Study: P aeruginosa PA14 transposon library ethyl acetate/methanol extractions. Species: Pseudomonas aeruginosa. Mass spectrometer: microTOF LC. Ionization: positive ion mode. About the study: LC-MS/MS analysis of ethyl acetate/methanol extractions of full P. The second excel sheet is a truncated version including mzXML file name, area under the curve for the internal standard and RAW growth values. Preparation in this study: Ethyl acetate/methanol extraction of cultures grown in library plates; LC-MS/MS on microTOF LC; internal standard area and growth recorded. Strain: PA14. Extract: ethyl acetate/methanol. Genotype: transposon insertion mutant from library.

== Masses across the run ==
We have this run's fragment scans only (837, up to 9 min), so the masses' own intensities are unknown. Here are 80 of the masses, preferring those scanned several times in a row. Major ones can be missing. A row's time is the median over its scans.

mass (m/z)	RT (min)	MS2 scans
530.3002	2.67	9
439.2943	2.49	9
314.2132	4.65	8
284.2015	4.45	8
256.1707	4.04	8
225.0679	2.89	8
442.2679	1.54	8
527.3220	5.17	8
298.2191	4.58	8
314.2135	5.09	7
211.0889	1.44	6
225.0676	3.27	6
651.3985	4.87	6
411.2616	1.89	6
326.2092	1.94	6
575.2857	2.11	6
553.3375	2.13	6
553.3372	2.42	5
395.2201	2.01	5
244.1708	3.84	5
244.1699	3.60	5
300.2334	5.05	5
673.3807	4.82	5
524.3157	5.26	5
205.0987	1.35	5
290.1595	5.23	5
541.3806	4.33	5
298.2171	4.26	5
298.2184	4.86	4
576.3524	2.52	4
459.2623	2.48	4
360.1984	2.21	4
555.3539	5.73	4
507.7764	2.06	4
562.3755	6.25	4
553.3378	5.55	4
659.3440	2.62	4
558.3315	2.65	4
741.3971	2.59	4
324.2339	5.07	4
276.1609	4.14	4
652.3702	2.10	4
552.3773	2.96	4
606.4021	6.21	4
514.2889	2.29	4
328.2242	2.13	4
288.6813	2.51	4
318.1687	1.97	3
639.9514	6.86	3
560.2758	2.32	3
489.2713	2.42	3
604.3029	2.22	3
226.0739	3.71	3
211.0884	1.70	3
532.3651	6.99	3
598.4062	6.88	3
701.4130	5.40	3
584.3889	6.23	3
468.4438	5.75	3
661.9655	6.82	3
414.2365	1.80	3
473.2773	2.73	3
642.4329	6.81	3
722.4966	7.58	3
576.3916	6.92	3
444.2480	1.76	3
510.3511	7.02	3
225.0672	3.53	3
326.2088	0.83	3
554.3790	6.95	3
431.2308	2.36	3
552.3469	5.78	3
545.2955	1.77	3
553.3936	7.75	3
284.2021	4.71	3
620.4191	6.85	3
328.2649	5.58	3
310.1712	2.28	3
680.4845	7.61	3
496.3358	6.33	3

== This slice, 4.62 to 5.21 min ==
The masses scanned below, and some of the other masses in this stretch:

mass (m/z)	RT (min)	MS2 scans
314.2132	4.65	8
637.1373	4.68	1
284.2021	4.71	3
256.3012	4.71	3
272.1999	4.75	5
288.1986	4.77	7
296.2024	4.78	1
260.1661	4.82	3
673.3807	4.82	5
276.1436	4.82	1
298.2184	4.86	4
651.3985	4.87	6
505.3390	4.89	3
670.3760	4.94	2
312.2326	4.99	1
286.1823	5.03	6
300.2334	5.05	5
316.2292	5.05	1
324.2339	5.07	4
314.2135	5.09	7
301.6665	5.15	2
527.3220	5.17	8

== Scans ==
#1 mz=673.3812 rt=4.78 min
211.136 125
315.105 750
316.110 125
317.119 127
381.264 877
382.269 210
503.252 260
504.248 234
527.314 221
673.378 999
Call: Tentatively Rha-Rha-C10-C10, CCCCCCCC(CC(=O)O)OC(=O)CC(CCCCCCC)OC1OC(C)C(O)C(O)C1OC1OC(C)C(O)C(O)C1O or a related isomer (C32H58O13, [M+Na]+).
Peak formulas, by exact mass:
m/z 527.314 C26H48NaO9+
m/z 673.378 C32H58NaO13+ precursor

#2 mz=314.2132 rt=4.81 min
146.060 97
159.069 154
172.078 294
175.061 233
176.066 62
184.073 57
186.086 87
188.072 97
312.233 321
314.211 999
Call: C20H28NO2+; most likely C20H27NO2 as [M+H]+. No structure assigned.

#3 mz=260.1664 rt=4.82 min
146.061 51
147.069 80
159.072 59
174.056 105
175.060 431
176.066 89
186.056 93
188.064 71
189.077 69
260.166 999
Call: Tentative composition C16H22NO2+. A better scan would help confirm this.

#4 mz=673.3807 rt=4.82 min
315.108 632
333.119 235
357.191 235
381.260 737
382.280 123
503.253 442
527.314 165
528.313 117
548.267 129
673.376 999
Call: Tentative composition C32H58NaO13+.
Chance of each structure for C32H58O13 [M+Na]+:
0.39 Rha-Rha-C10-C10, CCCCCCCC(CC(=O)O)OC(=O)CC(CCCCCCC)OC1OC(C)C(O)C(O)C1OC1OC(C)C(O)C(O)C1O
0.04 CCCCCCCC(CC(=O)O)OC(=O)CC(CCCCCCC)OC1OC(C)C(O)C(OC2OC(C)C(O)C(O)C2O)C1O
0.57 not listed
Peak formulas, by exact mass:
m/z 503.253 C24H39O11+
m/z 527.314 C26H48NaO9+
m/z 673.376 C32H58NaO13+ precursor

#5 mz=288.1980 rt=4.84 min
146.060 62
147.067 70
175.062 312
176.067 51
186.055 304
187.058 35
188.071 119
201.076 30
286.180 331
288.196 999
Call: Likely calcium adduct ion: CaC17H30N+.

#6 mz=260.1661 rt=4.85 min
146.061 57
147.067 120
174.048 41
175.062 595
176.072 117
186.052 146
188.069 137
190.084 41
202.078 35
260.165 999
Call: C16H22NO2+; most likely C16H21NO2 as [M+H]+. No structure assigned.
Chance of each structure for C16H21NO2 [M+H]+:
0.25 2-heptyl-3-hydroxy-4(1H)-Quinolone, CCCCCCCc1nc2ccccc2c(O)c1O
0.75 not listed
Peak formulas, by exact mass:
m/z 146.061 C9H8NO+
m/z 176.072 C10H10NO2+ (loss of C6H12)
m/z 188.069 C11H10NO2+ (loss of C5H12)
m/z 260.165 C16H22NO2+ precursor

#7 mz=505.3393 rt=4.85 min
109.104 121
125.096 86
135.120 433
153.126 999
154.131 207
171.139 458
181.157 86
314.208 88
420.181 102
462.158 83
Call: Tentatively Rha-C10-C10, CCCCCCCC(CC(=O)O)OC(=O)CC(CCCCCCC)OC1OC(C)C(O)C(O)C1O or a related isomer (C26H48O9, [M+H]+). A better scan would help confirm this.
Chance of each structure for C26H48O9 [M+H]+:
0.30 Rha-C10-C10, CCCCCCCC(CC(=O)O)OC(=O)CC(CCCCCCC)OC1OC(C)C(O)C(O)C1O
0.08 CCCCCCCCCCCC(CC(=O)OC(CCC)CC(=O)O)OC1OC(C)C(O)C(O)C1O
0.03 CCCCCCCCCCCC(CC(=O)O)OC(=O)CC(CCC)OC1OC(C)C(O)C(O)C1O
0.59 not listed
Peak formulas, by exact mass:
m/z 125.096 C8H13O+
m/z 153.126 C10H17O+
m/z 171.139 C10H19O2+
m/z 181.157 C12H21O+

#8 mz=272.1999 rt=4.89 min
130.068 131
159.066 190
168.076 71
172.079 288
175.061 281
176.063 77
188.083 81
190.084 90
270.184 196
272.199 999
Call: Tentative composition C18H26NO+. A better scan would help confirm this.

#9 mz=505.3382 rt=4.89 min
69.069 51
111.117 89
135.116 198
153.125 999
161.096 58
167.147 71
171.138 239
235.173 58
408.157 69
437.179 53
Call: Likely Rha-C10-C10, CCCCCCCC(CC(=O)O)OC(=O)CC(CCCCCCC)OC1OC(C)C(O)C(O)C1O or a close isomer (C26H48O9, [M+H]+). Some main peaks are unassigned, so the spectrum may be mixed.

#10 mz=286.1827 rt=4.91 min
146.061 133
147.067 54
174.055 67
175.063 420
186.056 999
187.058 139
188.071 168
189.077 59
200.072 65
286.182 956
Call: Likely calcium adduct ion: CaC15H29NNa+.

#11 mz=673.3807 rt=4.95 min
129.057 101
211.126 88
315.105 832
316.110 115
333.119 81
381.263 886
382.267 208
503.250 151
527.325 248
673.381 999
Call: Tentatively Rha-Rha-C10-C10, CCCCCCCC(CC(=O)O)OC(=O)CC(CCCCCCC)OC1OC(C)C(O)C(O)C1OC1OC(C)C(O)C(O)C1O or a related isomer (C32H58O13, [M+Na]+). Class: Fatty Acyls.

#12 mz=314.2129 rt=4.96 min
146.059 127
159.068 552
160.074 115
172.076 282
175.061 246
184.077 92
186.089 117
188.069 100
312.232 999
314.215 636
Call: Tentative composition C20H28NO2+.
Chance of each structure for C20H27NO2 [M+H]+:
0.07 1-hydroxy-2-[(Z)-undec-4-enyl]quinolin-4-one, CCCCCCC=CCCCc1cc(=O)c2ccccc2n1O
0.05 1-methoxy-3-methyl-2-[(E)-non-2-enyl]quinolin-4-one, CCCCCCC=CCc1c(C)c(=O)c2ccccc2n1OC
0.88 not listed
Peak formulas, by exact mass:
m/z 146.059 C9H8NO+
m/z 172.076 C11H10NO+
m/z 184.077 C12H10NO+
m/z 186.089 C12H12NO+
m/z 188.069 C11H10NO2+
m/z 314.215 C20H28NO2+ precursor

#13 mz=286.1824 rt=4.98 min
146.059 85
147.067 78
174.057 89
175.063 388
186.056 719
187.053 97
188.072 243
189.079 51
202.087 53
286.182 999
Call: Likely calcium adduct ion: CaC15H29NNa+.

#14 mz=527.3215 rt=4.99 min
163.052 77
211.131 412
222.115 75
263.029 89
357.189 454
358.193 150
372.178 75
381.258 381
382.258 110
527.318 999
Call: Tentatively Rha-C10-C10, CCCCCCCC(CC(=O)O)OC(=O)CC(CCCCCCC)OC1OC(C)C(O)C(O)C1O or a related isomer (C26H48O9, [M+Na]+).
Chance of each structure for C26H48O9 [M+Na]+:
0.45 Rha-C10-C10, CCCCCCCC(CC(=O)O)OC(=O)CC(CCCCCCC)OC1OC(C)C(O)C(O)C1O
0.55 not listed
Peak formulas, by exact mass:
m/z 381.258 C20H38NaO5+
m/z 527.318 C26H48NaO9+ precursor

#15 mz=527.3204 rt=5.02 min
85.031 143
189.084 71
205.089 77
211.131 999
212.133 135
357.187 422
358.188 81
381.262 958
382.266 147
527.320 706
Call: Likely Rha-C10-C10, CCCCCCCC(CC(=O)O)OC(=O)CC(CCCCCCC)OC1OC(C)C(O)C(O)C1O or a close isomer (C26H48O9, [M+Na]+). Class: Fatty Acyls.
Peak formulas, by exact mass:
m/z 381.262 C20H38NaO5+
m/z 527.320 C26H48NaO9+ precursor

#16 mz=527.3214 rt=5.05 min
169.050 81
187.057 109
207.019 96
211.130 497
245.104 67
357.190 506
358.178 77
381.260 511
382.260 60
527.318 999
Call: Likely Rha-C10-C10, CCCCCCCC(CC(=O)O)OC(=O)CC(CCCCCCC)OC1OC(C)C(O)C(O)C1O or a close isomer (C26H48O9, [M+Na]+). Class: Fatty Acyls.
Peak formulas, by exact mass:
m/z 169.050 C8H9O4+
m/z 187.057 C6H12NaO5+
m/z 211.130 C10H20NaO3+
m/z 245.104 C11H17O6+
m/z 381.260 C20H38NaO5+
m/z 527.318 C26H48NaO9+ precursor

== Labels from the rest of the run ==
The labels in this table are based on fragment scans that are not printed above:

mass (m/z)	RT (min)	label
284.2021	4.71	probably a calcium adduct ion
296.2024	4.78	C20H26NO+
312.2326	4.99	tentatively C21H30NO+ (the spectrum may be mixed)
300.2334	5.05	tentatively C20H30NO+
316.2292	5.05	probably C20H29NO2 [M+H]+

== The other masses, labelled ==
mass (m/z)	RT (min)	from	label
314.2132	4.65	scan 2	probably C20H27NO2 [M+H]+
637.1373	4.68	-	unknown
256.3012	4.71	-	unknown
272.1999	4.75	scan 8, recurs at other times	tentatively C18H26NO+ (perhaps background, or a peak's tail)
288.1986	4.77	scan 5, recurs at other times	probably a calcium adduct ion (perhaps background, or a peak's tail)
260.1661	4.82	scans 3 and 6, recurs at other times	probably C16H21NO2 [M+H]+ (perhaps background, or a peak's tail)
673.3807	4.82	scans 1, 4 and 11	tentatively Rha-Rha-C10-C10 or an isomer, C32H58O13 [M+Na]+
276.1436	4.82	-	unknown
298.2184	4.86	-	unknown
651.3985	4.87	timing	probably [M+H]+ of the molecule that gives 673.3807 (tentatively Rha-Rha-C10-C10 or an isomer)
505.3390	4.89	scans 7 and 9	likely Rha-C10-C10 or an isomer, C26H48O9 [M+H]+ (the spectrum may be mixed)
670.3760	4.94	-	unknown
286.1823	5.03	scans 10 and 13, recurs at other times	probably a calcium adduct ion (perhaps background, or a peak's tail)
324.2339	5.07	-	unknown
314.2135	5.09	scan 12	tentatively C20H28NO2+
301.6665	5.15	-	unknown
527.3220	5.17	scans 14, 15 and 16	likely Rha-C10-C10 or an isomer, C26H48O9 [M+Na]+

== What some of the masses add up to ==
- At 4.82 min, 2 masses probably come from one molecule, tentatively Rha-Rha-C10-C10 or an isomer (C32H58O13): 673.3807 [M+Na]+ and 651.3985 [M+H]+.